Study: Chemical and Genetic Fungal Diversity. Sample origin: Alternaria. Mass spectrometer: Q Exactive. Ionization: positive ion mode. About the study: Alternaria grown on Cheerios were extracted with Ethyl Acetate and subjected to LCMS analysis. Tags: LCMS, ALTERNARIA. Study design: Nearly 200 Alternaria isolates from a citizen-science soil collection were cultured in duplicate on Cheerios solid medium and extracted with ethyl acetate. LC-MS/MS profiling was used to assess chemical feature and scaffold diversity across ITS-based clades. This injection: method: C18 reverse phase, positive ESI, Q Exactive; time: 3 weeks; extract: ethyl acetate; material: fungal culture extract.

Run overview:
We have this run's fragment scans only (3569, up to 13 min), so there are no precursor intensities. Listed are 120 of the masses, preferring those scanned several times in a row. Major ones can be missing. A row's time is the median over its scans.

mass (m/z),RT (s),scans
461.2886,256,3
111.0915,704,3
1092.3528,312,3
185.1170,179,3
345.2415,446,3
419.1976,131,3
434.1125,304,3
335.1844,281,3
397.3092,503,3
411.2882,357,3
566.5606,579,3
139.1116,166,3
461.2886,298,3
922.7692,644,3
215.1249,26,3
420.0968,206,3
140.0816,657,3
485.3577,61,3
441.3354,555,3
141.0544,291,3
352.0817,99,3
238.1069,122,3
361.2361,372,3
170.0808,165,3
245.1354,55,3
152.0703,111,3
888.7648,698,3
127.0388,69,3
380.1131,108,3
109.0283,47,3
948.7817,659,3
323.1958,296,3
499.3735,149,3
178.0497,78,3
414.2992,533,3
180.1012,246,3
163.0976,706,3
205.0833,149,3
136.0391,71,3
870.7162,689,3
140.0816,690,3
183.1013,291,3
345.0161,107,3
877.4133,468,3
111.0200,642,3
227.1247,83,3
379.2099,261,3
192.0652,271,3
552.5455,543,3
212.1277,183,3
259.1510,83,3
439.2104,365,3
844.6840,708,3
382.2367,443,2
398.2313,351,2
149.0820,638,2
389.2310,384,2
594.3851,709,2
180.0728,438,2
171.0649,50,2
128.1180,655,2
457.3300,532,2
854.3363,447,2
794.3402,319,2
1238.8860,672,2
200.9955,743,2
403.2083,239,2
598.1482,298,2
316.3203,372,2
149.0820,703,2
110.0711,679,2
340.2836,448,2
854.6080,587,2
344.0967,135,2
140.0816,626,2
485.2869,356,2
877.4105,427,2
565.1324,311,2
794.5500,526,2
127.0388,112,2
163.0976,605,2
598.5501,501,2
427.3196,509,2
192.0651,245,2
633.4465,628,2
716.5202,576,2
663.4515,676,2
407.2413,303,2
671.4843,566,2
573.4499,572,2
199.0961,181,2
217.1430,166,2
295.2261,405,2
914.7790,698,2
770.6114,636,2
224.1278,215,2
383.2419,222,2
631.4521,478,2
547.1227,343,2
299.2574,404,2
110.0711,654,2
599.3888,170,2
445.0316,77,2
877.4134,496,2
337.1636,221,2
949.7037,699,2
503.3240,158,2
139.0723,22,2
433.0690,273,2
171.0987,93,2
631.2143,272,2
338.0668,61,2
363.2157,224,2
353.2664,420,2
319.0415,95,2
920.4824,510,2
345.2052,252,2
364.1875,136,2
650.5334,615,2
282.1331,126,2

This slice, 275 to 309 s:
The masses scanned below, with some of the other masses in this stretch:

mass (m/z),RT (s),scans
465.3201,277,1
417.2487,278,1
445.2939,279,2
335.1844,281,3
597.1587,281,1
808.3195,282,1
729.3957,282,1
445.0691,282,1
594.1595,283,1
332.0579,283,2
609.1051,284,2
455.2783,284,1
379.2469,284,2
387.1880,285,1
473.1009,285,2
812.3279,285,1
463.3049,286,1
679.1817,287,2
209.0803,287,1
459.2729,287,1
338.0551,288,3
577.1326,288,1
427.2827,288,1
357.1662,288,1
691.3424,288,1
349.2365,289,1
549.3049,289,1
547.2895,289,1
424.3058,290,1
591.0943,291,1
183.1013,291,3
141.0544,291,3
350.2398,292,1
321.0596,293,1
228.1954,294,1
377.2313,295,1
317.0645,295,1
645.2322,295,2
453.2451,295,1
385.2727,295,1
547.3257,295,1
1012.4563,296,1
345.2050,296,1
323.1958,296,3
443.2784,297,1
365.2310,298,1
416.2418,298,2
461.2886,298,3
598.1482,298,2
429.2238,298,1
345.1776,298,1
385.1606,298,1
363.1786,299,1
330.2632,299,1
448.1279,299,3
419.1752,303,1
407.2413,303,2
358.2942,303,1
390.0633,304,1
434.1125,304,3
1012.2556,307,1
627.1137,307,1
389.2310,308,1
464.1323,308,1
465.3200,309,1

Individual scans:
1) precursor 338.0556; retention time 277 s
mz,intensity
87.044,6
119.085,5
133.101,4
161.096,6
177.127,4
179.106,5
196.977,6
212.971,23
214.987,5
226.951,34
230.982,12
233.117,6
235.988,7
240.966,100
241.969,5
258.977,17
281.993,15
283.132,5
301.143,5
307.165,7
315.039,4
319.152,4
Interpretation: Likely inorganic or metal-containing ion.

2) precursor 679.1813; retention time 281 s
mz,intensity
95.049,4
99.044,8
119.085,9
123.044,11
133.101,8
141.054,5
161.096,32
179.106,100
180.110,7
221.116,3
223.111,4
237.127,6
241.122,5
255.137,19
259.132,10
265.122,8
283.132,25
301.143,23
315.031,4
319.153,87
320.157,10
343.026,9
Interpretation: Candidate ion formulas, none certain: C26H35N2O19+ 0.49; C29H36NaO17+ 0.13. Low-mass fragments fit 141.054 C7H9O3+, 133.101 C10H13+, 123.044 C7H7O2+, 119.085 C9H11+, 99.044 C5H7O2+.

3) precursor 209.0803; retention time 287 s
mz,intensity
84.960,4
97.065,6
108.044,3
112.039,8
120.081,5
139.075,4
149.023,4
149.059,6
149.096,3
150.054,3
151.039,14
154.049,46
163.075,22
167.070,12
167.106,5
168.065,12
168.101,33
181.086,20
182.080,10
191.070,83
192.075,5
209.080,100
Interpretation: Likely formula C11H12O4 ([M+H]+, ion C11H13O4+).
Fragment ions:
- m/z 97.065 C6H9O+
- m/z 139.075 C8H11O2+
- m/z 149.023 C8H5O3+
- m/z 149.059 C9H9O2+
- m/z 151.039 C8H7O3+
- m/z 163.075 C10H11O2+
- m/z 167.070 C9H11O3+
- m/z 181.086 C10H13O3+
- m/z 191.070 C11H11O3+
- m/z 209.080 C11H13O4+ (precursor)
Possible structures for C11H12O4 [M+H]+ (probability):
- 6-Methoxymellein, COc1cc(O)c2c(c1)CC(C)OC2=O, p=0.06
- Monaschromone, Cc1c(O)cc2c(c1O)C(=O)OC(C)C2, p=0.04
- 2,4-dihydroxy-3-methyl-6-(2-oxopropyl)benzaldehyde, CC(=O)Cc1cc(O)c(C)c(O)c1C=O, p=0.03
- none of these, p=0.87

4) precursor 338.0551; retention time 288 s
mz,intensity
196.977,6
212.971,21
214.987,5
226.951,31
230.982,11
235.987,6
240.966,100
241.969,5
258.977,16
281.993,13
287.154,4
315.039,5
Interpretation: Likely inorganic or metal-containing ion.

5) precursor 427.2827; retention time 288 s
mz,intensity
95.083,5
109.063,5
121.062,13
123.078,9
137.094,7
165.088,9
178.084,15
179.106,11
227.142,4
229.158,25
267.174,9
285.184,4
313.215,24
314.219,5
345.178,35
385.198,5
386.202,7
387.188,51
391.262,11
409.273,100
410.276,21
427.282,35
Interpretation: Ion formula C27H39O4+; adduct and structure open. This scan alone may not settle the call.
Fragment ions:
- m/z 179.106 C11H15O2+
- m/z 227.142 C16H19O+
- m/z 229.158 C16H21O+
- m/z 267.174 C19H23O+
- m/z 285.184 C19H25O2+
- m/z 313.215 C21H29O2+
- m/z 391.262 C27H35O2+
- m/z 409.273 C27H37O3+
- m/z 427.282 C27H39O4+ (precursor)

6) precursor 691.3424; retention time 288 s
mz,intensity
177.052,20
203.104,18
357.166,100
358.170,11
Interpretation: Candidate ion formulas, none certain: C38H52NaO10+ 0.27.

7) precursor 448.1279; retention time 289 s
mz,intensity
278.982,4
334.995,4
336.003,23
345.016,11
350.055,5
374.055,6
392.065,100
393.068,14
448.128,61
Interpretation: Likely metal adduct ion.

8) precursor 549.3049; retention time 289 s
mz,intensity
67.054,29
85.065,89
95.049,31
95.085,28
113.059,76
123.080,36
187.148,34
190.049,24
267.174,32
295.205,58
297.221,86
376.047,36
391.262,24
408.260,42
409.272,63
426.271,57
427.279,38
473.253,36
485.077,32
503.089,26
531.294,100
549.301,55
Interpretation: Precursor loses H2O to 531.294. Low-mass fragments fit 123.080 C8H11O+, 113.059 C6H9O2+, 95.085 C7H11+, 95.049 C6H7O+, 85.065 C5H9O+, 67.054 C5H7+.

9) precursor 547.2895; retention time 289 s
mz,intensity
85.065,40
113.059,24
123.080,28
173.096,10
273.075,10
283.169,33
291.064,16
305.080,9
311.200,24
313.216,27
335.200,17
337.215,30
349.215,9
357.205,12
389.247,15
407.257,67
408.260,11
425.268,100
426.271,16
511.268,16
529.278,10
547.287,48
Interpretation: Best ion formula, uncertain: C30H43O9+.
Fragment ions:
- m/z 85.065 C5H9O+
- m/z 113.059 C6H9O2+
- m/z 123.080 C8H11O+
- m/z 173.096 C12H13O+
- m/z 273.075 C15H13O5+
- m/z 283.169 C19H23O2+
- m/z 291.064 C18H11O4+
- m/z 311.200 C21H27O2+
- m/z 313.216 C21H29O2+
- m/z 335.200 C23H27O2+
- m/z 337.215 C23H29O2+
- m/z 349.215 C24H29O2+
- m/z 357.205 C22H29O4+
- m/z 389.247 C27H33O2+
- m/z 407.257 C27H35O3+
- m/z 425.268 C27H37O4+
- m/z 511.268 C30H39O7+
- m/z 529.278 C30H41O8+
- m/z 547.287 C30H43O9+ (precursor)

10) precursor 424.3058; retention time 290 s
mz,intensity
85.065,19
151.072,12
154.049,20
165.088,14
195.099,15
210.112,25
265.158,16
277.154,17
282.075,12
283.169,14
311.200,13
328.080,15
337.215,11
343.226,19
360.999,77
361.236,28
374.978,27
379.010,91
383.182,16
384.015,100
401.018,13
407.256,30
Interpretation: Best ion formula, uncertain: C24H42NO5+. This scan alone may not settle the call. Some main peaks are unassigned, so the spectrum may be mixed.

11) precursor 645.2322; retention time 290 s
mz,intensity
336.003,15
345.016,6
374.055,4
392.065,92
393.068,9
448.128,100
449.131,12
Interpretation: Best ion formula, uncertain: C33H39O13+. The selected precursor is its M+2 isotope peak.

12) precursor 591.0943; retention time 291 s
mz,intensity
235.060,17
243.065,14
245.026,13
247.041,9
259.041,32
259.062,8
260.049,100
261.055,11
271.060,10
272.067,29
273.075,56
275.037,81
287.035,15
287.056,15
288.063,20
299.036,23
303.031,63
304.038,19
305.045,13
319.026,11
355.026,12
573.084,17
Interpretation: Best ion formula, uncertain: C30H23O11S+.
Fragment ions:
- m/z 235.060 C12H11O5+
- m/z 243.065 C14H11O4+
- m/z 245.026 C13H9O3S+
- m/z 247.041 C13H11O3S+
- m/z 259.041 C14H11O3S+
- m/z 260.049 C14H12O3S+•
- m/z 271.060 C15H11O5+
- m/z 272.067 C15H12O5+•
- m/z 273.075 C15H13O5+
- m/z 275.037 C14H11O4S+
- m/z 288.063 C15H12O6+•
- m/z 299.036 C16H11O4S+
- m/z 303.031 C15H11O5S+
- m/z 319.026 C15H11O6S+
- m/z 355.026 C18H11O6S+
- m/z 573.084 C30H21O10S+

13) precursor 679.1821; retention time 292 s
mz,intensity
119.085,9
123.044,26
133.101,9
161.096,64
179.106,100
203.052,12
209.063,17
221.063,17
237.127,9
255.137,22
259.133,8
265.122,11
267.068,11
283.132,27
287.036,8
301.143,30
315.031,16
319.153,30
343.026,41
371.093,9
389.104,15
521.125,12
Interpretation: Candidate ion formulas, none certain: C29H36NaO17+ 0.26. Low-mass fragments fit 133.101 C10H13+, 123.044 C7H7O2+, 119.085 C9H11+.

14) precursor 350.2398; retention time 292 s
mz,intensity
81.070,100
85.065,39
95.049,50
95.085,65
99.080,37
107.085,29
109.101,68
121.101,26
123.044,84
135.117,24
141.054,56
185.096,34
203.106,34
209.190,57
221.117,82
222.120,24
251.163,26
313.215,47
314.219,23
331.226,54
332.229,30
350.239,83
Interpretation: Ion formula C21H33O4+; adduct and structure open. The selected precursor is its M+1 isotope peak.

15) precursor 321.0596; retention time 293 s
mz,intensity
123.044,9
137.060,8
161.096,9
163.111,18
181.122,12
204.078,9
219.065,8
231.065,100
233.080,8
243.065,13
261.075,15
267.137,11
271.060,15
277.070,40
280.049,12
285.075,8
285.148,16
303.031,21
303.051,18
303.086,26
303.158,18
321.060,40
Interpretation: [M+H]+ of C15H12O8; a weak lead is alternarian acid, COc1cc(O)c(C(=O)O)c(-c2c(C)cc(C(=O)O)oc2=O)c1 or something close to it.

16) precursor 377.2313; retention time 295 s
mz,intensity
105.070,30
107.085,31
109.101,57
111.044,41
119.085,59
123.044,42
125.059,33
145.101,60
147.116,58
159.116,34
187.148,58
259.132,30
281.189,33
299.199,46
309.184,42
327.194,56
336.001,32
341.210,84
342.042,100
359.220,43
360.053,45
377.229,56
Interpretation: Precursor loses H2O to 359.220, 2 H2O to 341.210. Low-mass fragments fit 159.116 C12H15+, 147.116 C11H15+, 145.101 C11H13+, 125.059 C7H9O2+, 123.044 C7H7O2+, 119.085 C9H11+, 111.044 C6H7O2+, 109.101 C8H13+, 107.085 C8H11+, 105.070 C8H9+.

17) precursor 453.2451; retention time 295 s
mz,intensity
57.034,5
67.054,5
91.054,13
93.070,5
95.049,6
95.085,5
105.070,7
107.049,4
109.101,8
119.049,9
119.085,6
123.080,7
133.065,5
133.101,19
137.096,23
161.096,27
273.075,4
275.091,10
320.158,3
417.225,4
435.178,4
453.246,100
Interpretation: Candidate ion formulas, none certain: C22H38NaO8+ 0.19. Precursor loses 2 H2O to 417.225. Low-mass fragments fit 137.096 C9H13O+, 133.101 C10H13+, 123.080 C8H11O+, 119.085 C9H11+, 109.101 C8H13+, 107.049 C7H7O+, 105.070 C8H9+, 95.085 C7H11+, 95.049 C6H7O+, 93.070 C7H9+, 91.054 C7H7+, 67.054 C5H7+, 57.034 C3H5O+. Possible markers: 91.054 (benzyl or tropylium).

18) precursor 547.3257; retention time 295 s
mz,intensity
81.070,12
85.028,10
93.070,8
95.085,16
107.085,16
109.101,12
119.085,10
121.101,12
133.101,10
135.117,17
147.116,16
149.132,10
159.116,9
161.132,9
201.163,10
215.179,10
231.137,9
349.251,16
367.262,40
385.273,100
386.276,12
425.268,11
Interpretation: Likely formula C31H46O8 ([M+H]+, ion C31H47O8+).
Fragment ions:
- m/z 81.070 C6H9+
- m/z 85.028 C4H5O2+
- m/z 93.070 C7H9+
- m/z 95.085 C7H11+
- m/z 107.085 C8H11+
- m/z 109.101 C8H13+
- m/z 119.085 C9H11+
- m/z 121.101 C9H13+
- m/z 133.101 C10H13+
- m/z 135.117 C10H15+
- m/z 147.116 C11H15+
- m/z 149.132 C11H17+
- m/z 159.116 C12H15+
- m/z 161.132 C12H17+
- m/z 201.163 C15H21+
- m/z 215.179 C16H23+
- m/z 231.137 C15H19O2+
- m/z 349.251 C25H33O+
- m/z 367.262 C25H35O2+
- m/z 385.273 C25H37O3+
- m/z 425.268 C27H37O4+

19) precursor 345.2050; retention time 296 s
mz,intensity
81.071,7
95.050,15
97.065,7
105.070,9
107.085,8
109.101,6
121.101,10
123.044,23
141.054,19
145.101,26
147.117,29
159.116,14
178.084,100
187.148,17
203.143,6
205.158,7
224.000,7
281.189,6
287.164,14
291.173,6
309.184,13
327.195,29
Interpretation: Likely formula C21H28O4 ([M+H]+, ion C21H29O4+).
Fragment ions:
- m/z 97.065 C6H9O+
- m/z 105.070 C8H9+
- m/z 107.085 C8H11+
- m/z 109.101 C8H13+
- m/z 121.101 C9H13+
- m/z 123.044 C7H7O2+
- m/z 141.054 C7H9O3+
- m/z 145.101 C11H13+
- m/z 147.117 C11H15+
- m/z 159.116 C12H15+
- m/z 187.148 C14H19+
- m/z 203.143 C14H19O+
- m/z 205.158 C14H21O+
- m/z 281.189 C20H25O+
- m/z 287.164 C18H23O3+
- m/z 291.173 C21H23O+
- m/z 309.184 C21H25O2+
- m/z 327.195 C21H27O3+

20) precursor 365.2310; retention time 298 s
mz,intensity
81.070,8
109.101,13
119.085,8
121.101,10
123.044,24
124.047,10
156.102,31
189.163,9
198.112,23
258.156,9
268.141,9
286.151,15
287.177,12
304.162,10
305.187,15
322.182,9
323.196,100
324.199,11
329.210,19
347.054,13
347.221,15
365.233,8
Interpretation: Likely formula C21H32O5 ([M+H]+, ion C21H33O5+). Some main peaks are unassigned, so the spectrum may be mixed.

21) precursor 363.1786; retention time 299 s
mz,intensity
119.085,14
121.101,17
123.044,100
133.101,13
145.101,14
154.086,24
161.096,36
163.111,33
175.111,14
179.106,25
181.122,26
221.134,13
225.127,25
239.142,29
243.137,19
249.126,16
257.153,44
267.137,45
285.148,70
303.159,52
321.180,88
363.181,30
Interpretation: Likely formula C20H26O6 ([M+H]+, ion C20H27O6+).
Fragment ions:
- m/z 119.085 C9H11+
- m/z 121.101 C9H13+
- m/z 123.044 C7H7O2+
- m/z 133.101 C10H13+
- m/z 145.101 C11H13+
- m/z 161.096 C11H13O+
- m/z 163.111 C11H15O+
- m/z 175.111 C12H15O+
- m/z 179.106 C11H15O2+
- m/z 181.122 C11H17O2+
- m/z 225.127 C16H17O+
- m/z 239.142 C17H19O+
- m/z 243.137 C16H19O2+
- m/z 249.126 C18H17O+
- m/z 257.153 C17H21O2+
- m/z 267.137 C18H19O2+
- m/z 285.148 C18H21O3+
- m/z 303.159 C18H23O4+
- m/z 363.181 C20H27O6+ (precursor)

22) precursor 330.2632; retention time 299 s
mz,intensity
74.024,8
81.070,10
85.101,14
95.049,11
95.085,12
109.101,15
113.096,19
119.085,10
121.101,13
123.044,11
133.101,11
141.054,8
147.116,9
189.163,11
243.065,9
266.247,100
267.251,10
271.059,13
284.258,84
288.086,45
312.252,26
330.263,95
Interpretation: Likely formula C18H35NO4 ([M+H]+, ion C18H36NO4+).
Fragment ions:
- m/z 74.024 C2H4NO2+
- m/z 81.070 C6H9+
- m/z 85.101 C6H13+
- m/z 95.049 C6H7O+
- m/z 95.085 C7H11+
- m/z 109.101 C8H13+
- m/z 113.096 C7H13O+
- m/z 119.085 C9H11+
- m/z 121.101 C9H13+
- m/z 123.044 C7H7O2+
- m/z 133.101 C10H13+
- m/z 141.054 C7H9O3+
- m/z 147.116 C11H15+
- m/z 266.247 C17H32NO+
- m/z 284.258 C17H34NO2+
- m/z 312.252 C18H34NO3+
- m/z 330.263 C18H36NO4+ (precursor)
Possible structures for C18H35NO4 [M+H]+ (probability):
- 2-aminooctadecanedioic acid, NC(CCCCCCCCCCCCCCCC(=O)O)C(=O)O, p=0.19
- none of these, p=0.81

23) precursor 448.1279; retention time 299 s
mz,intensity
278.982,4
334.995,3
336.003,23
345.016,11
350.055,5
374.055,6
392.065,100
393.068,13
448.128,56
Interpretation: Likely metal adduct ion.

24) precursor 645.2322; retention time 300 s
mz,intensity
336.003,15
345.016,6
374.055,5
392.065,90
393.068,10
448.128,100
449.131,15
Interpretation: Best ion formula, uncertain: C33H39O13+. The selected precursor is its M+2 isotope peak.

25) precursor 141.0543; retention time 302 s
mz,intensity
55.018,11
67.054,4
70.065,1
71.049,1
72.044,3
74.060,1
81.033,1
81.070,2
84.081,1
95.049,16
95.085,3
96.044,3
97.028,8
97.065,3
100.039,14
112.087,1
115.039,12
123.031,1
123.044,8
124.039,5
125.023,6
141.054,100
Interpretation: Likely formula C7H8O3 ([M+H]+, ion C7H9O3+).
Fragment ions:
- m/z 55.018 C3H3O+
- m/z 67.054 C5H7+
- m/z 71.049 C4H7O+
- m/z 81.033 C5H5O+
- m/z 95.049 C6H7O+
- m/z 97.028 C5H5O2+
- m/z 97.065 C6H9O+
- m/z 115.039 C5H7O3+
- m/z 123.044 C7H7O2+
- m/z 125.023 C6H5O3+
- m/z 141.054 C7H9O3+ (precursor)

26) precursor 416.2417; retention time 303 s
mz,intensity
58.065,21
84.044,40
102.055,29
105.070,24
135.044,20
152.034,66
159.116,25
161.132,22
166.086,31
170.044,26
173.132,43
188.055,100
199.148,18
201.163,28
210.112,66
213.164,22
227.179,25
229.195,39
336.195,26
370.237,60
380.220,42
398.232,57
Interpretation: Likely formula C24H33NO5 ([M+H]+, ion C24H34NO5+).
Fragment ions:
- m/z 58.065 C3H8N+
- m/z 84.044 C4H6NO+
- m/z 102.055 C4H8NO2+
- m/z 105.070 C8H9+
- m/z 135.044 C8H7O2+
- m/z 152.034 C7H6NO3+
- m/z 159.116 C12H15+
- m/z 161.132 C12H17+
- m/z 166.086 C9H12NO2+
- m/z 170.044 C7H8NO4+
- m/z 173.132 C13H17+
- m/z 188.055 C7H10NO5+
- m/z 199.148 C15H19+
- m/z 201.163 C15H21+
- m/z 210.112 C11H16NO3+
- m/z 213.164 C16H21+
- m/z 227.179 C17H23+
- m/z 229.195 C17H25+
- m/z 336.195 C22H26NO2+
- m/z 370.237 C23H32NO3+
- m/z 398.232 C24H32NO4+

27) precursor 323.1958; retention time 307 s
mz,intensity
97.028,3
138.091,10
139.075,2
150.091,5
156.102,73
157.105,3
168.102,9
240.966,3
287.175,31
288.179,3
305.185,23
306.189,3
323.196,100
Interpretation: Best ion formula, uncertain: C17H27N2O4+.
Fragment ions:
- m/z 138.091 C8H12NO+
- m/z 150.091 C9H12NO+
- m/z 156.102 C8H14NO2+
- m/z 168.102 C9H14NO2+
- m/z 287.175 C17H23N2O2+
- m/z 305.185 C17H25N2O3+
- m/z 323.196 C17H27N2O4+ (precursor)

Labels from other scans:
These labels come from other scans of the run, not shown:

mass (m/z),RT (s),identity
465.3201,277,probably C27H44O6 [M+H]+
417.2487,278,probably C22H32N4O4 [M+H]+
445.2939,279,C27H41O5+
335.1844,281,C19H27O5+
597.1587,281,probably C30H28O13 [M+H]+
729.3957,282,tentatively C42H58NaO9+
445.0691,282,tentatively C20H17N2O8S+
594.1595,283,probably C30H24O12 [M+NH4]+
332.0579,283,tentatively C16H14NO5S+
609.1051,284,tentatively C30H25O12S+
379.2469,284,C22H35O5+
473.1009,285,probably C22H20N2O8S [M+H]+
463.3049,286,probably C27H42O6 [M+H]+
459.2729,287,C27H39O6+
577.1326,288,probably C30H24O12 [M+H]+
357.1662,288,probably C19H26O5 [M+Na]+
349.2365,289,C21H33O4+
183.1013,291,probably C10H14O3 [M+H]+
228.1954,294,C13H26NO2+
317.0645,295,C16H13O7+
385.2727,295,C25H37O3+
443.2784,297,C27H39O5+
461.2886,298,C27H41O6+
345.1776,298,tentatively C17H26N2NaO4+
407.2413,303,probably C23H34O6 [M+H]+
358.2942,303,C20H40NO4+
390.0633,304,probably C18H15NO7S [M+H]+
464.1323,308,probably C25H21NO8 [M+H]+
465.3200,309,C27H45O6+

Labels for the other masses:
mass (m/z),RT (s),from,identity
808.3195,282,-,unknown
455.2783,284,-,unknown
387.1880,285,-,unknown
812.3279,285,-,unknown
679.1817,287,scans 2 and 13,unknown
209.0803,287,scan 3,probably C11H12O4 [M+H]+
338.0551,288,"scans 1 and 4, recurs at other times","probably an inorganic or metal-containing ion (perhaps background, or a peak's tail)"
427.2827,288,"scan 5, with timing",probably [M+H-2H2O]+ of the molecule that gives 463.3049 (C27H42O6)
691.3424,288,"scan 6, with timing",probably [2M+Na]+ of the molecule that gives 357.1662 (C19H26O5)
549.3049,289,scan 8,unknown
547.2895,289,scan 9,tentatively C30H43O9+
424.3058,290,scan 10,tentatively C24H42NO5+ (the spectrum may be mixed)
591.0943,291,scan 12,tentatively C30H23O11S+
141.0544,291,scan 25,probably C7H8O3 [M+H]+
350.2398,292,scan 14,perhaps an isotope peak of C21H33O4+
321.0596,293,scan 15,"tentatively alternarian acid or an isomer, C15H12O8 [M+H]+"
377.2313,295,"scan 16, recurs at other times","unknown (perhaps background, or a peak's tail)"
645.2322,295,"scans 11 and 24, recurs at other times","perhaps an isotope peak of C33H39O13+ (perhaps background, or a peak's tail)"
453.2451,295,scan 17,unknown
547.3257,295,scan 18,probably C31H46O8 [M+H]+
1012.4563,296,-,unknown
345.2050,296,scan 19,probably C21H28O4 [M+H]+
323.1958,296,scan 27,tentatively C17H27N2O4+
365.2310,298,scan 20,probably C21H32O5 [M+H]+ (the spectrum may be mixed)
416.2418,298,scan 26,probably C24H33NO5 [M+H]+
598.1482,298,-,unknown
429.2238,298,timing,probably [M+Na]+ of the molecule that gives 407.2413 (C23H34O6)
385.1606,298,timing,probably [M+Na]+ of the molecule that gives 363.1786 (C20H26O6)
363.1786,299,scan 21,probably C20H26O6 [M+H]+
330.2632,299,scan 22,probably C18H35NO4 [M+H]+
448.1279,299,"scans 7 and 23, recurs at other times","probably a metal adduct ion (perhaps background, or a peak's tail)"
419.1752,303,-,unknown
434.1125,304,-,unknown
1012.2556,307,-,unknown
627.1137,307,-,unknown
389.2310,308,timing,probably [M+H-H2O]+ of the molecule that gives 407.2413 (C23H34O6)

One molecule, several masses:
- At 286 s, 2 masses probably come from one molecule, C27H42O6: 463.3049 [M+H]+ and 427.2827 [M+H-2H2O]+.
- At 288 s, 2 masses probably come from one molecule, C19H26O5: 357.1662 [M+Na]+ and 691.3424 [2M+Na]+.
- At 299 s, 2 masses probably come from one molecule, C20H26O6: 363.1786 [M+H]+ and 385.1606 [M+Na]+.
- At 303 s, 3 masses probably come from one molecule, C23H34O6: 407.2413 [M+H]+, 429.2238 [M+Na]+ and 389.2310 [M+H-H2O]+.